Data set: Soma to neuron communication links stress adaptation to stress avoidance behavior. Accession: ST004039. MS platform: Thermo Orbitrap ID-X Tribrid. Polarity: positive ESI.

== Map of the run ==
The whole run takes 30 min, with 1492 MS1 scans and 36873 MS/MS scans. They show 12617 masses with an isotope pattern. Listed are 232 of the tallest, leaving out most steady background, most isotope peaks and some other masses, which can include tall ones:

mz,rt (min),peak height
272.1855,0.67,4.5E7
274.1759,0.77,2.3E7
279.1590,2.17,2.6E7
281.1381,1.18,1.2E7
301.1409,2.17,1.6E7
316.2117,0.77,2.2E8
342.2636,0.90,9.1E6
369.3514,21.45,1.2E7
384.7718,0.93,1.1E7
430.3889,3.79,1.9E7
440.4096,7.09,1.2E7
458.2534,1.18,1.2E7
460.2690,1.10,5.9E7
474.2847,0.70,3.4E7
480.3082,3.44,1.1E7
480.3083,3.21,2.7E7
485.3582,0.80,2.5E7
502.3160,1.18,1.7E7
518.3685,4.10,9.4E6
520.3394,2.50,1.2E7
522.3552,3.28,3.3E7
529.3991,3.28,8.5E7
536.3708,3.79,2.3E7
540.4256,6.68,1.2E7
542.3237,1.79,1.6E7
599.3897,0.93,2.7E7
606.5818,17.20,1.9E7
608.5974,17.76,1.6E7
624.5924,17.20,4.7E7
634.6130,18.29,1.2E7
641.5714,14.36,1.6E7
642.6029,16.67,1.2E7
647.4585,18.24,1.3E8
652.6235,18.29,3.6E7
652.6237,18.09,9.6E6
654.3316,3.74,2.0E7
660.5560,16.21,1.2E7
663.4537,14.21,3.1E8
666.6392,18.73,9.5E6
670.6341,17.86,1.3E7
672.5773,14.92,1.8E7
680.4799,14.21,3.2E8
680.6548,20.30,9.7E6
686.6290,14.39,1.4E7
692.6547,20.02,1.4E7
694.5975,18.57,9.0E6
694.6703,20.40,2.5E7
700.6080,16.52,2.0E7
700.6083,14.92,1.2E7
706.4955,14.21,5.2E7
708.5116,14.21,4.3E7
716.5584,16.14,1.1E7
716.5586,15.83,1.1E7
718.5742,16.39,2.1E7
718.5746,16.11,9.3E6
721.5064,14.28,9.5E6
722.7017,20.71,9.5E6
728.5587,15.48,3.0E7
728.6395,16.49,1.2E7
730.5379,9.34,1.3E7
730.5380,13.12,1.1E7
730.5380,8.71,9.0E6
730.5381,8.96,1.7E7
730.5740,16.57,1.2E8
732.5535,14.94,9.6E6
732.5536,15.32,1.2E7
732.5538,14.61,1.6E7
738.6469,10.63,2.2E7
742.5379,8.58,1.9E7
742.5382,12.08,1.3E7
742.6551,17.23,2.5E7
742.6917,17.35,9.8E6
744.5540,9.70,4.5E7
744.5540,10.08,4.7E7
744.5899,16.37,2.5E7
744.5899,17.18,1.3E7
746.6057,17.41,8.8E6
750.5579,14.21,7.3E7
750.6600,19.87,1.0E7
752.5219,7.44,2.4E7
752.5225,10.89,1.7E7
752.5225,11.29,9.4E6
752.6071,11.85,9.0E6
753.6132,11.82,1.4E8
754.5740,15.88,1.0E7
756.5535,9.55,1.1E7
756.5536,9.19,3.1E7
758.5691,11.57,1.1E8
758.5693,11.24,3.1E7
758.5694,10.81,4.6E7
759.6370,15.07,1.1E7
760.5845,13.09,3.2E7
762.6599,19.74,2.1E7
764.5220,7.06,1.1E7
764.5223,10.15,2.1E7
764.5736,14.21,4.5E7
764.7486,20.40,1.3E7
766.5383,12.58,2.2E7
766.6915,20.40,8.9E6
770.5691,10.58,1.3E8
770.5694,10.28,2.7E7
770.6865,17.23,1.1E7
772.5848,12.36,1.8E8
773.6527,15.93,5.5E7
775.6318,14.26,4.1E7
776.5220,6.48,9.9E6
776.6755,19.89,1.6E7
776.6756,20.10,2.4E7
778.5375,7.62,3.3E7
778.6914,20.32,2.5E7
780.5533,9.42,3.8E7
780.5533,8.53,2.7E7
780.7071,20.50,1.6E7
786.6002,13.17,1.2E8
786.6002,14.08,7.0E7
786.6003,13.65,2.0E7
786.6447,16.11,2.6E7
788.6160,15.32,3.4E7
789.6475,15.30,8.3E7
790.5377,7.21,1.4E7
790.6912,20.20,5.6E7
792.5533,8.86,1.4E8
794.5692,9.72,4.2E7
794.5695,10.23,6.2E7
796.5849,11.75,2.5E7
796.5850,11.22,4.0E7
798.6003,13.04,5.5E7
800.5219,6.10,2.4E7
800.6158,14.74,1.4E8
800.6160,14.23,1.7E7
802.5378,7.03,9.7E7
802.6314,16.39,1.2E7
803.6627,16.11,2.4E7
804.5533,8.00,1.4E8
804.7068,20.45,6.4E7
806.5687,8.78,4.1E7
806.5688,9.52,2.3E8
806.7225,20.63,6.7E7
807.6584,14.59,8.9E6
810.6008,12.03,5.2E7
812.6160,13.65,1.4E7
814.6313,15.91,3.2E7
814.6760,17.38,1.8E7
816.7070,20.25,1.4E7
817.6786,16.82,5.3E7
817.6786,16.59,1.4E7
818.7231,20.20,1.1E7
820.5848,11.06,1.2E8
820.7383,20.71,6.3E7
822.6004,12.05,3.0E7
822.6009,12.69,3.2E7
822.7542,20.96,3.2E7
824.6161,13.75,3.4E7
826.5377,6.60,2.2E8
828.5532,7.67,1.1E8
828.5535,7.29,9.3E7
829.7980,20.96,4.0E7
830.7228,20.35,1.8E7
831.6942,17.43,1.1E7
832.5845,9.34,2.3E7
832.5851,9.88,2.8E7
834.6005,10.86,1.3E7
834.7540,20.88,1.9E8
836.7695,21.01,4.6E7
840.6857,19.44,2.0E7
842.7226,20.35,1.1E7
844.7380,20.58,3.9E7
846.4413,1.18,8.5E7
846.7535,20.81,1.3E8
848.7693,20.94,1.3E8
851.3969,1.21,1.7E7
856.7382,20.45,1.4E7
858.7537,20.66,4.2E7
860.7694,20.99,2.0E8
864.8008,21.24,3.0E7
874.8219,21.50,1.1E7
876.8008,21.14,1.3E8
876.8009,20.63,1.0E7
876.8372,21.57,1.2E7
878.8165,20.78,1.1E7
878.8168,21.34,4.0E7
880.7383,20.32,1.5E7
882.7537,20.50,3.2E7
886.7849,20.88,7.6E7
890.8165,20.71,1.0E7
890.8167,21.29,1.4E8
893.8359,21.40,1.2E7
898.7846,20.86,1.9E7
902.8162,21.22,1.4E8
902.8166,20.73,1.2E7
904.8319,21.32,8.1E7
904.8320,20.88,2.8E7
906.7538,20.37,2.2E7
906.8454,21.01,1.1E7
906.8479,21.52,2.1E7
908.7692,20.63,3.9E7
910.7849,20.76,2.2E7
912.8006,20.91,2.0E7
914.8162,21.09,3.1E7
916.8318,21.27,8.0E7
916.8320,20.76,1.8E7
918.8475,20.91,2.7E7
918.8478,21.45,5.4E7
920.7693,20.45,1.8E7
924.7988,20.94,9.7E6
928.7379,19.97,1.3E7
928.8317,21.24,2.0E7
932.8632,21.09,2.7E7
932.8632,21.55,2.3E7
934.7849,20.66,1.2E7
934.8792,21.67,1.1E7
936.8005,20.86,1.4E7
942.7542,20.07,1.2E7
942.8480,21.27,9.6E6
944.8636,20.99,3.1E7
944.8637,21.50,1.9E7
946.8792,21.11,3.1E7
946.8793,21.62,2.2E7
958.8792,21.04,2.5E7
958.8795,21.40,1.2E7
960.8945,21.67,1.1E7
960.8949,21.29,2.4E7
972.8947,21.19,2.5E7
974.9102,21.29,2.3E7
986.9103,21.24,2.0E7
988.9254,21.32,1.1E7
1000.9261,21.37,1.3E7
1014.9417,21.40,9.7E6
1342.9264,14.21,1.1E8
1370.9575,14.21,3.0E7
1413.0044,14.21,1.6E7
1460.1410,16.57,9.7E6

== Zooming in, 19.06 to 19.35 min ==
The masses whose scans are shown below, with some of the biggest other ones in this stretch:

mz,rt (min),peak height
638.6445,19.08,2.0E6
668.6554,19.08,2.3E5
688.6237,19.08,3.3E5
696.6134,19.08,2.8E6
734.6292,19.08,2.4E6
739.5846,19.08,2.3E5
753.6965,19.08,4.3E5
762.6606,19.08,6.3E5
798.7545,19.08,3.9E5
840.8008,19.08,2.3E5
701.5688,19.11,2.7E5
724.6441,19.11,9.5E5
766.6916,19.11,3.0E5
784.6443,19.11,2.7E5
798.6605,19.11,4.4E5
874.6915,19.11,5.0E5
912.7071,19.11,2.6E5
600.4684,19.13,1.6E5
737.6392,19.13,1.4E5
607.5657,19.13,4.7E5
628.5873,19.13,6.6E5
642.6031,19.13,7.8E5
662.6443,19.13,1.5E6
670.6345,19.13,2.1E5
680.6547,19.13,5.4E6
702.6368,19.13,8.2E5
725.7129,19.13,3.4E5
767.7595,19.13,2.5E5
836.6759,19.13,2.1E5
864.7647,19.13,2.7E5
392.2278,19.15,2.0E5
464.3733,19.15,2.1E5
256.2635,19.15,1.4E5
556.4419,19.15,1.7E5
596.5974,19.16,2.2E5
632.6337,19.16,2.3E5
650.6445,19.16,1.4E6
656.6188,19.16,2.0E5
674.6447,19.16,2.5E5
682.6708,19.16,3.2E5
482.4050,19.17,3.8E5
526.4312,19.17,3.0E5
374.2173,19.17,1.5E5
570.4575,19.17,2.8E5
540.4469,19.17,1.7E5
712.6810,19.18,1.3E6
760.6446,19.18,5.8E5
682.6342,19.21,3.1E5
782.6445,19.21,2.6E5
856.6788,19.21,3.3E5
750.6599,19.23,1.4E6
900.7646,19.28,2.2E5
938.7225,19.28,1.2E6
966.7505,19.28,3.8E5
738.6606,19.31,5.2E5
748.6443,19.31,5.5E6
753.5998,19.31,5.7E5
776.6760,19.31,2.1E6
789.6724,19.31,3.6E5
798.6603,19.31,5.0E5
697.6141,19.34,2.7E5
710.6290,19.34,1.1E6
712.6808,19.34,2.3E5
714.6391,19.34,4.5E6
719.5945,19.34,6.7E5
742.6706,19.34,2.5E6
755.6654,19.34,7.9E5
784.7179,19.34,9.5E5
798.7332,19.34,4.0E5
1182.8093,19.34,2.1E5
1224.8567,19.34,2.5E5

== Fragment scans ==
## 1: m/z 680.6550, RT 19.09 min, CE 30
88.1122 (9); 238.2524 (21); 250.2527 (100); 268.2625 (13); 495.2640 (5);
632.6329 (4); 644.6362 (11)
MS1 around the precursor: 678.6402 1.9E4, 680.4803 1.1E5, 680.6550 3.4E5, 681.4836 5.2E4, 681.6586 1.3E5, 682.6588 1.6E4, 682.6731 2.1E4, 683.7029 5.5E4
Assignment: Likely formula C43H85NO4 ([M+H]+, ion C43H86NO4+).

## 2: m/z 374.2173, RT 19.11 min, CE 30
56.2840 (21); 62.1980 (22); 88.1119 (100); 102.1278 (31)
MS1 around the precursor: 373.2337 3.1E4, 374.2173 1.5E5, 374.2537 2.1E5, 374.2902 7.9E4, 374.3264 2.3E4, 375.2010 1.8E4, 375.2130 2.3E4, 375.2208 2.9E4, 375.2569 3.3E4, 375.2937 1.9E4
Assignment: Best ion formula, uncertain: C18H32NO7+. This scan alone may not settle the call. The spectrum may be mixed.

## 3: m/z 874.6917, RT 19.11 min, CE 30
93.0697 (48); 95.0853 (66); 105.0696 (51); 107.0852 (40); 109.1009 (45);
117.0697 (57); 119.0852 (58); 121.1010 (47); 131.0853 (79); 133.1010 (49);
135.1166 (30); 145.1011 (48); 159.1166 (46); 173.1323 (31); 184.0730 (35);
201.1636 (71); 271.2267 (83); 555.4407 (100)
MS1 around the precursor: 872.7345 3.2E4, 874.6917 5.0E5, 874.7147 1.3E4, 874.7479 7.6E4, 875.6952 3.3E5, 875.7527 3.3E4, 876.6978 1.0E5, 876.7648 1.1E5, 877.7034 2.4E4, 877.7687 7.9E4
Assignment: Lipid: TG 53:10 (C56H88O6, [M+NH4]+). Only the total of carbons and double bonds is known.

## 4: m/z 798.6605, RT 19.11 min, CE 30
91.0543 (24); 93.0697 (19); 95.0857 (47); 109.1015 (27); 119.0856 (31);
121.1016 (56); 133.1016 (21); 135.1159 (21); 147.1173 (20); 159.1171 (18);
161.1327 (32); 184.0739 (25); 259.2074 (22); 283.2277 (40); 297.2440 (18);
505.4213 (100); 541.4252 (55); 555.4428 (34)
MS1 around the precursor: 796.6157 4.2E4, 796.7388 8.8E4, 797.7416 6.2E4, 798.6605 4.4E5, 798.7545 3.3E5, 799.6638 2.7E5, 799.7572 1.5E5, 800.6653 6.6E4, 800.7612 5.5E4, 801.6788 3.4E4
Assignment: Level 3: TG 47:6 | C50H84O6 | [M+NH4]+.

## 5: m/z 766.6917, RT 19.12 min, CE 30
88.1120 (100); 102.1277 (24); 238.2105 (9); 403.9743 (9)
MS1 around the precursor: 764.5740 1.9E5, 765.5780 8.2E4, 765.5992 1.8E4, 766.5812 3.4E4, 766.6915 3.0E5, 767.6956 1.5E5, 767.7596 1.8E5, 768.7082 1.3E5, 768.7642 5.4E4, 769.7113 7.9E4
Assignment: Best ion formula, uncertain: C47H92NO6+.

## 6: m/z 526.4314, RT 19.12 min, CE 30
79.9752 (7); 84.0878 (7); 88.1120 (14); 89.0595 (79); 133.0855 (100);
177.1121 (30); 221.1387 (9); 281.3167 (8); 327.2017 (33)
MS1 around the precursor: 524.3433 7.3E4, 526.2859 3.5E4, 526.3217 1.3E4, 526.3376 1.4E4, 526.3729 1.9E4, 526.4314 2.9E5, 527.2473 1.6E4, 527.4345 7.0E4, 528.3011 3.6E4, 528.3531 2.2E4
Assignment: Likely formula C27H56O8 ([M+NH4]+, ion C27H60NO8+). Class: Organooxygen compounds.
Chance of each structure for C27H56O8 [M+NH4]+:
CCCCCCCCCCCCCOCCOCCOCCOCCOCCOCCOCCO 19%
CCCCCCCCCCCC(C)OCCOCCOCCOCCOCCOCCOCCO (in silico) 10%
none of these 71%

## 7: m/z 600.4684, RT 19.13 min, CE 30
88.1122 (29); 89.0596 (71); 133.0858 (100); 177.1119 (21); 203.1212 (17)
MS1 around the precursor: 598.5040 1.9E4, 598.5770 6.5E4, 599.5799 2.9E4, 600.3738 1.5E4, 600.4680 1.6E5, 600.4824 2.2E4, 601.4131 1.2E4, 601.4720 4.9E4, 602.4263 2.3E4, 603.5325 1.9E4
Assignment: Ion formula C30H66NO10+; adduct and structure open.

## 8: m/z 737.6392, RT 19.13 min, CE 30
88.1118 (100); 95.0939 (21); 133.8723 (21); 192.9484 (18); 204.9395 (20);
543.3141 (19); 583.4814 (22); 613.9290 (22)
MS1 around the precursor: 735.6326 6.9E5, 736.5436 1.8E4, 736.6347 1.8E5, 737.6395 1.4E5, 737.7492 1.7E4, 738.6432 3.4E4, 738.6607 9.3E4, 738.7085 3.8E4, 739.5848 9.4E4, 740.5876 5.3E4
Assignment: Best ion formula, uncertain: C44H85N2O6+. This ion alone may not settle the call.

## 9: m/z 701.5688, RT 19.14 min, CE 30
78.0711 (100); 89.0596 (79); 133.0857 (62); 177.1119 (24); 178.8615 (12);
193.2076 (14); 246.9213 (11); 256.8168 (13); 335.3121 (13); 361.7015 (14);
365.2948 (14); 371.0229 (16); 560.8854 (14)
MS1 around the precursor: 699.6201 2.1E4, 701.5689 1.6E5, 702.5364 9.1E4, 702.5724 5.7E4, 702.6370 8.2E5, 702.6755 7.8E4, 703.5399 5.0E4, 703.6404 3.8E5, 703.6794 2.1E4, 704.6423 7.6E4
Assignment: Ion formula C42H78NaO6+; adduct and structure open. This ion alone may not settle the call. Some main peaks are unassigned, so the spectrum may be mixed.

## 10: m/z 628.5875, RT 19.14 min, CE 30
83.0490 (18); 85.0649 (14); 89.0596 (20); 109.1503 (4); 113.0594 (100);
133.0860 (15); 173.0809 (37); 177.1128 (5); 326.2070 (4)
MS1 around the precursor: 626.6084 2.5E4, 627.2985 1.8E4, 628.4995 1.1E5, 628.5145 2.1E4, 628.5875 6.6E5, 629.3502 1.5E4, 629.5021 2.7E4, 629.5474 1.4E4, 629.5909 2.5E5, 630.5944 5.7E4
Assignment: Best ion formula, uncertain: C38H78NO5+.

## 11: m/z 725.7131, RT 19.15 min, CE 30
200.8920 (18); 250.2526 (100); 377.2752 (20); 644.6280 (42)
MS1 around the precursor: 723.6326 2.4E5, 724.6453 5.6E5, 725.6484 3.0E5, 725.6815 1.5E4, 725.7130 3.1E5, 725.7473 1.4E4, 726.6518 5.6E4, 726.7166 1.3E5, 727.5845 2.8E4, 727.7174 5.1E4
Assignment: Tentatively the lipid Cer 45:1;O3 (C45H89NO4, [M+NH4]+). The spectrum may be mixed.

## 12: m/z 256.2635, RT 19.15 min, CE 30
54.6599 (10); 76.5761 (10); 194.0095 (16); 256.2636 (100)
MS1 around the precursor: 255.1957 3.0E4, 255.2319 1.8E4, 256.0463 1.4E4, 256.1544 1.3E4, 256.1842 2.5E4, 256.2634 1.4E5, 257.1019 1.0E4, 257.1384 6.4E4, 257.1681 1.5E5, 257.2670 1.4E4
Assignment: Best ion formula, uncertain: C16H34NO+. Possibly formed in the source.

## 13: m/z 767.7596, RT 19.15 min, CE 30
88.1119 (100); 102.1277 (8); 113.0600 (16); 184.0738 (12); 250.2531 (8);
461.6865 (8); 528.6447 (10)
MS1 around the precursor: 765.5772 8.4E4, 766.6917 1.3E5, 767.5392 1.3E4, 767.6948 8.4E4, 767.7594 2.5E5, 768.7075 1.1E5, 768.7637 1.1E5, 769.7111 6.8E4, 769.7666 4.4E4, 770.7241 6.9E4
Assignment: Fragments with one fitting formula: 102.1277 C6H16N+, 88.1119 C5H14N+.

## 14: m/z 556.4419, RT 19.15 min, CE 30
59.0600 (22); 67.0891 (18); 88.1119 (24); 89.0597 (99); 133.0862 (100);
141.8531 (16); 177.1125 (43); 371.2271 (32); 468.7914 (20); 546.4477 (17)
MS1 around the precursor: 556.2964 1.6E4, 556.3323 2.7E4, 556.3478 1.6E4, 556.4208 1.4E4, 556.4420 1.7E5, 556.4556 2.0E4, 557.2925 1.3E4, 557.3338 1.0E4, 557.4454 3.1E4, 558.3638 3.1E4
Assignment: Ion formula C28H62NO9+; adduct and structure open. Class: Organooxygen compounds.

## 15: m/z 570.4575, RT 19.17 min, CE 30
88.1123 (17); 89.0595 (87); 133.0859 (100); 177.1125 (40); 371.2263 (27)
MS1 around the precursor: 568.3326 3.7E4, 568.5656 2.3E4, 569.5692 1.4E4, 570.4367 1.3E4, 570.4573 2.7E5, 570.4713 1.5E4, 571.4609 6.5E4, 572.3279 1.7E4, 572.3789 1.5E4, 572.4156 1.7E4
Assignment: Likely formula C29H60O9 ([M+NH4]+, ion C29H64NO9+).
Chance of each structure for C29H60O9 [M+NH4]+:
CCCCCCCCCCCC(C)OCCOCCOCCOCCOCCOCCOCCOCCO 26%
CCCCCCCCCCCCCOCCOCCOCCOCCOCCOCCOCCOCCO 14%
CCCCCCCCCCC(CC)OCCOCCOCCOCCOCCOCCOCCOCCO (in silico) 4%
CCCCCCC(CCCCCC)OCCOCCOCCOCCOCCOCCOCCOCCO (in silico) 3%
none of these 53%

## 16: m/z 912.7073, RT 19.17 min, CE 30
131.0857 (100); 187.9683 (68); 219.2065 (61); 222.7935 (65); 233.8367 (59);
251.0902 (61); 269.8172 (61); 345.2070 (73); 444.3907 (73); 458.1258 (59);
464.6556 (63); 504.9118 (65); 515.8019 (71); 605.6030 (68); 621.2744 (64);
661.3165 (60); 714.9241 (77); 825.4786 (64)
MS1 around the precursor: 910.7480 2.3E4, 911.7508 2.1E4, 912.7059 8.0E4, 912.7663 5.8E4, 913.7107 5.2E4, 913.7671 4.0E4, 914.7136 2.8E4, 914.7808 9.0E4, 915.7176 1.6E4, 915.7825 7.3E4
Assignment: Best ion formula, uncertain: C59H94NO6+. Some main peaks are unassigned, so the spectrum may be mixed.

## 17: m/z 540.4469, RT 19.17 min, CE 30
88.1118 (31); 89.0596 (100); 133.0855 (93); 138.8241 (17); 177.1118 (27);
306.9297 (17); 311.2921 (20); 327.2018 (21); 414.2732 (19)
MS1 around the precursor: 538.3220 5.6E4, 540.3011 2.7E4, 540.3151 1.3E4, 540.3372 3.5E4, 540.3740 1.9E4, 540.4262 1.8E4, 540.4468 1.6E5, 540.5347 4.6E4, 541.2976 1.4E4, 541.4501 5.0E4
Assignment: Ion formula C28H62NO8+; adduct and structure open.

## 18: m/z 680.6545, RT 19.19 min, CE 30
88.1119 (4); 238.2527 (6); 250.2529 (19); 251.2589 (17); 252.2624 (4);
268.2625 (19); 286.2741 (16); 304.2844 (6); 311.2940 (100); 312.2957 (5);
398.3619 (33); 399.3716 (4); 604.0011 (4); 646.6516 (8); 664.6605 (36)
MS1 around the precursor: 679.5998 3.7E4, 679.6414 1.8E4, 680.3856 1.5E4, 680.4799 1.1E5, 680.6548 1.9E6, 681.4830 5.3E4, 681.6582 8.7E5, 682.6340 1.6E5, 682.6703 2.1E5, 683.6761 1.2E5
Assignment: Best ion formula, uncertain: C43H86NO4+.

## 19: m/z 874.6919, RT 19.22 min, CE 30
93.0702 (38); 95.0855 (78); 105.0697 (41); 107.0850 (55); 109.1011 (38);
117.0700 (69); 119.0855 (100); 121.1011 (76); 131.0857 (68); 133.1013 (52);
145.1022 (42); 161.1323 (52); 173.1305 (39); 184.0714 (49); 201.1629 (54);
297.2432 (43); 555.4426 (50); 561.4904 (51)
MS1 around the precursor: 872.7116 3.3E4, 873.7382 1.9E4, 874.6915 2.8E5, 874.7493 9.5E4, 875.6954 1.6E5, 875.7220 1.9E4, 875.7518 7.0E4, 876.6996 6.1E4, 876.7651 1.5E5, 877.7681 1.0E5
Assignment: Precursor ion composition C56H92NO6+; no structure assigned.

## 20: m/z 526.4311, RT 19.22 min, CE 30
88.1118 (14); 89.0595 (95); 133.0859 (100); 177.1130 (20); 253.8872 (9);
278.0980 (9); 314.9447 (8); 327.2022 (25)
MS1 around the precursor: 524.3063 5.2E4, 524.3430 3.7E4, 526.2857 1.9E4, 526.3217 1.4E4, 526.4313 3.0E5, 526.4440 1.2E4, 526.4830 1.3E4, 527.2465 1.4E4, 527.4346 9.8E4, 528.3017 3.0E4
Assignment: Likely formula C27H56O8 ([M+NH4]+, ion C27H60NO8+).
Chance of each structure for C27H56O8 [M+NH4]+:
CCCCCCCCCCCCCOCCOCCOCCOCCOCCOCCOCCO 19%
CCCCCCCCCCCC(C)OCCOCCOCCOCCOCCOCCOCCO (in silico) 10%
none of these 71%

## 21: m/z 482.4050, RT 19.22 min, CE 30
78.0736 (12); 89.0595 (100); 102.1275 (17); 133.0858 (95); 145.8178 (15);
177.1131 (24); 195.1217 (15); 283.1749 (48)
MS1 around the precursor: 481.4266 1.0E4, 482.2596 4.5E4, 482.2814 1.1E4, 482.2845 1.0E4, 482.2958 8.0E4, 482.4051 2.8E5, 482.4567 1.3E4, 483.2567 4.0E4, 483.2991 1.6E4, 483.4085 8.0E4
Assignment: Likely formula C25H52O7 ([M+NH4]+, ion C25H56NO7+). Class: Organooxygen compounds.
Chance of each structure for C25H52O7 [M+NH4]+:
CCCCCCCCCCCCCOCCOCCOCCOCCOCCOCCO 28%
CCCCCCCCCCCC(C)OCCOCCOCCOCCOCCOCCO (in silico) 6%
none of these 66%

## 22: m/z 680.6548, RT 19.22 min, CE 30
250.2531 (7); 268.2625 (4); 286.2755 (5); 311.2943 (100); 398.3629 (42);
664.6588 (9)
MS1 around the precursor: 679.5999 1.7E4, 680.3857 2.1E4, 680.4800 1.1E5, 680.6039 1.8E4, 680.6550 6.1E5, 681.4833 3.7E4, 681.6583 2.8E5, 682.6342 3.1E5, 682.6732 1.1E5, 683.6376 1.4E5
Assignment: Best ion formula, uncertain: C43H86NO4+.

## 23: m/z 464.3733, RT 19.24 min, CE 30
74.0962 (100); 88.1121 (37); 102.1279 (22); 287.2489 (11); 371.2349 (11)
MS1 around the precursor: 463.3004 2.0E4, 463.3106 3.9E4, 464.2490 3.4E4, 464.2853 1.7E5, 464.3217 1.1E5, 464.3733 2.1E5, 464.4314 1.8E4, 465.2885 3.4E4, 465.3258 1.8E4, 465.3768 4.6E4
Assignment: Ion formula C28H50NO4+; adduct and structure open.

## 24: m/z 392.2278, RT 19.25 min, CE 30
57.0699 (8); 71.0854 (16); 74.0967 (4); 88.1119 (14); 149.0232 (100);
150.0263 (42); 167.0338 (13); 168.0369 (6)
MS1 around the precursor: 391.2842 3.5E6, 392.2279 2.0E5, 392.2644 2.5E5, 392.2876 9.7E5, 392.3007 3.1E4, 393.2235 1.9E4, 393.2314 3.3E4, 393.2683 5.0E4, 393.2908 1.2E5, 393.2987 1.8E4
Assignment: Best ion formula, uncertain: C18H34NO8+. This ion alone may not settle the call. The spectrum may be mixed.

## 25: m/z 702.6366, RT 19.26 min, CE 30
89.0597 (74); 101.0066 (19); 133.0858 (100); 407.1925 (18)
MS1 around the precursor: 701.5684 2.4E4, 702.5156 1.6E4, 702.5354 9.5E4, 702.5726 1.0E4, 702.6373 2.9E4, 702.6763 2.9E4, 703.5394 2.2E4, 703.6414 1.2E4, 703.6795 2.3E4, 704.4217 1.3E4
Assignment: Appears at about the same time as scan 1, and the two masses fit one molecule, C43H85NO4, as [M+H]+ there and [M+Na]+ here. The ion is then C43H85NNaO4+.

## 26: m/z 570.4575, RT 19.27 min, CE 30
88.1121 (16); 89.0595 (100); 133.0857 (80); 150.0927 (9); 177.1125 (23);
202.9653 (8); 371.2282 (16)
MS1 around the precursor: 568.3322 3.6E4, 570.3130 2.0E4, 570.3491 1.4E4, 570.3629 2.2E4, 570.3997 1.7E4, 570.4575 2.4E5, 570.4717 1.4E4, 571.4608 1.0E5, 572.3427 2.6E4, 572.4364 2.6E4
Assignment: Likely formula C29H60O9 ([M+NH4]+, ion C29H64NO9+). Class: Organooxygen compounds.
Chance of each structure for C29H60O9 [M+NH4]+:
CCCCCCCCCCCC(C)OCCOCCOCCOCCOCCOCCOCCOCCO 26%
CCCCCCCCCCCCCOCCOCCOCCOCCOCCOCCOCCOCCO 14%
CCCCCCCCCCC(CC)OCCOCCOCCOCCOCCOCCOCCOCCO (in silico) 4%
CCCCCCC(CCCCCC)OCCOCCOCCOCCOCCOCCOCCOCCO (in silico) 3%
none of these 53%

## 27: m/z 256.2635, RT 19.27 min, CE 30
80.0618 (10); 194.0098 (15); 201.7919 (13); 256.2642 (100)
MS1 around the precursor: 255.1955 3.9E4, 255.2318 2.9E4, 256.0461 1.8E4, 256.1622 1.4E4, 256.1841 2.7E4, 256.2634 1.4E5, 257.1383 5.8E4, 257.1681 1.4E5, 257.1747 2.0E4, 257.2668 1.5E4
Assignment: Best ion formula, uncertain: C16H34NO+. Possibly formed in the source.

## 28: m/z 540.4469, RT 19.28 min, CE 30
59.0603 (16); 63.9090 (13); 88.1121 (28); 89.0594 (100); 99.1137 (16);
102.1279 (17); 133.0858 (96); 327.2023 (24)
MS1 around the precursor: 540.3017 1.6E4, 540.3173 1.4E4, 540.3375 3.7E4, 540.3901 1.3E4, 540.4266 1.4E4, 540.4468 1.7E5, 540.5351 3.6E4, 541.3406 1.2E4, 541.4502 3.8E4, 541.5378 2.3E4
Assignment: Ion formula C28H62NO8+; adduct and structure open.

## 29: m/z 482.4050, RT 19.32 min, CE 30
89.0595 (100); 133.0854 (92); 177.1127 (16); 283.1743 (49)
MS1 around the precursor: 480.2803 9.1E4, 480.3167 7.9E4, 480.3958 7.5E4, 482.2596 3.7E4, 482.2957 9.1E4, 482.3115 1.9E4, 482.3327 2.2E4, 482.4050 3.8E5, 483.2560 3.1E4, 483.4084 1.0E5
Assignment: Likely formula C25H52O7 ([M+NH4]+, ion C25H56NO7+).
Chance of each structure for C25H52O7 [M+NH4]+:
CCCCCCCCCCCCCOCCOCCOCCOCCOCCOCCO 28%
CCCCCCCCCCCC(C)OCCOCCOCCOCCOCCOCCO (in silico) 6%
none of these 66%

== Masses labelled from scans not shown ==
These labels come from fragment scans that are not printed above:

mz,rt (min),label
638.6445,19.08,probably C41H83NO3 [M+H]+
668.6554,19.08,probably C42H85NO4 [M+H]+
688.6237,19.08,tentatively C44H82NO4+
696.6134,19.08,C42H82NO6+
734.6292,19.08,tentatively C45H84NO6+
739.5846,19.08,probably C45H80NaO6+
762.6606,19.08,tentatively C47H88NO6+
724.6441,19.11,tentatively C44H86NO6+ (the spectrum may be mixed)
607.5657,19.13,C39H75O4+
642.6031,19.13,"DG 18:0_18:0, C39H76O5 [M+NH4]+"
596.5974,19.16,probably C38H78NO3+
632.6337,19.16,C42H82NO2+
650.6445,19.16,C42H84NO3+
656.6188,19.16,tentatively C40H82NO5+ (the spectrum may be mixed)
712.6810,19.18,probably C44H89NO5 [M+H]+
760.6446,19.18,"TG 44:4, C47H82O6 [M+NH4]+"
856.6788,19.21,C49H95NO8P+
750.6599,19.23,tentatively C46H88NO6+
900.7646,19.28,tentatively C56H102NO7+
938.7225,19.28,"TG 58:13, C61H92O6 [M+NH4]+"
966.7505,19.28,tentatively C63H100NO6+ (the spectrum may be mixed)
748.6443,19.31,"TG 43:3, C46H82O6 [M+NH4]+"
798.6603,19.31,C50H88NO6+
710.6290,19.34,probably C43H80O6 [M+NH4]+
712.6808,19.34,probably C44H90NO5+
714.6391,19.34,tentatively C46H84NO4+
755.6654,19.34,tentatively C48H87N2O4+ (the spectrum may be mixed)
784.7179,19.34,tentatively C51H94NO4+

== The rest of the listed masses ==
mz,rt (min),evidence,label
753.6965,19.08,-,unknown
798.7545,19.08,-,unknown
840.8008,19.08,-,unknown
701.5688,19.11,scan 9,probably C42H78NaO6+ (the spectrum may be mixed)
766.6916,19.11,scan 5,tentatively C47H92NO6+
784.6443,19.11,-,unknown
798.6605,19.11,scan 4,"TG 47:6, C50H84O6 [M+NH4]+"
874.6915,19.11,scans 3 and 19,"TG 53:10, C56H88O6 [M+NH4]+"
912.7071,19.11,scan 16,tentatively C59H94NO6+ (the spectrum may be mixed)
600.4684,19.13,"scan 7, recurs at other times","C30H66NO10+ (perhaps background, or a peak's tail)"
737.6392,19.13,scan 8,tentatively C44H85N2O6+
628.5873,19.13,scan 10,tentatively C38H78NO5+
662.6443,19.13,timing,probably [M+H-H2O]+ of the molecule that gives 680.6547 (C43H85NO4)
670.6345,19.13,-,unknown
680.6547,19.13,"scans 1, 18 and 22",probably C43H85NO4 [M+H]+
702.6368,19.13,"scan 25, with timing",probably [M+Na]+ of the molecule that gives 680.6547 (C43H85NO4)
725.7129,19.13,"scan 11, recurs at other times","tentatively Cer 45:1;O3, C45H89NO4 [M+NH4]+ (the spectrum may be mixed) (perhaps background, or a peak's tail)"
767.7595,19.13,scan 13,unknown
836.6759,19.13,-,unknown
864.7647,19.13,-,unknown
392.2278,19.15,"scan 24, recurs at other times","tentatively C18H34NO8+ (the spectrum may be mixed) (perhaps background, or a peak's tail)"
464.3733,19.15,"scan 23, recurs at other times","C28H50NO4+ (perhaps background, or a peak's tail)"
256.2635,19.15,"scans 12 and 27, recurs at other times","tentatively C16H34NO+ (perhaps background, or a peak's tail)"
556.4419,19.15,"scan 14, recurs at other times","C28H62NO9+ (perhaps background, or a peak's tail)"
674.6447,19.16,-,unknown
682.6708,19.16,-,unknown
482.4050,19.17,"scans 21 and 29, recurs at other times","probably C25H52O7 [M+NH4]+ (perhaps background, or a peak's tail)"
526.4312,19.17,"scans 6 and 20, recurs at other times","probably C27H56O8 [M+NH4]+ (perhaps background, or a peak's tail)"
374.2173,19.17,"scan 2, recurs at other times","tentatively C18H32NO7+ (the spectrum may be mixed) (perhaps background, or a peak's tail)"
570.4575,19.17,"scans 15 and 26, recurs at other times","probably C29H60O9 [M+NH4]+ (perhaps background, or a peak's tail)"
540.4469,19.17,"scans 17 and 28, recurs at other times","C28H62NO8+ (perhaps background, or a peak's tail)"
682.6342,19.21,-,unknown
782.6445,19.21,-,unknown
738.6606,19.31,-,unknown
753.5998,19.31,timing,probably [M+Na]+ of the molecule that gives 748.6443 (TG 43:3)
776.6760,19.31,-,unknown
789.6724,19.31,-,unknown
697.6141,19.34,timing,probably [M+H]+ of the molecule that gives 714.6391 (tentatively C46H80O4)
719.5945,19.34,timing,probably [M+Na]+ of the molecule that gives 714.6391 (tentatively C46H80O4)
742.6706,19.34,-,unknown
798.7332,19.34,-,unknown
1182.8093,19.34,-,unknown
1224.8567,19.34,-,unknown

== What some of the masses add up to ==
- At 19.13 min, 3 masses probably come from one molecule, C43H85NO4: 680.6547 [M+H]+, 702.6368 [M+Na]+ and 662.6443 [M+H-H2O]+.
- At 19.31 min, 2 masses probably come from one molecule, TG 43:3 (C46H82O6): 748.6443 [M+NH4]+ and 753.5998 [M+Na]+.
- At 19.34 min, 3 masses probably come from one molecule, C46H80O4: 714.6391 [M+NH4]+, 697.6141 [M+H]+ and 719.5945 [M+Na]+.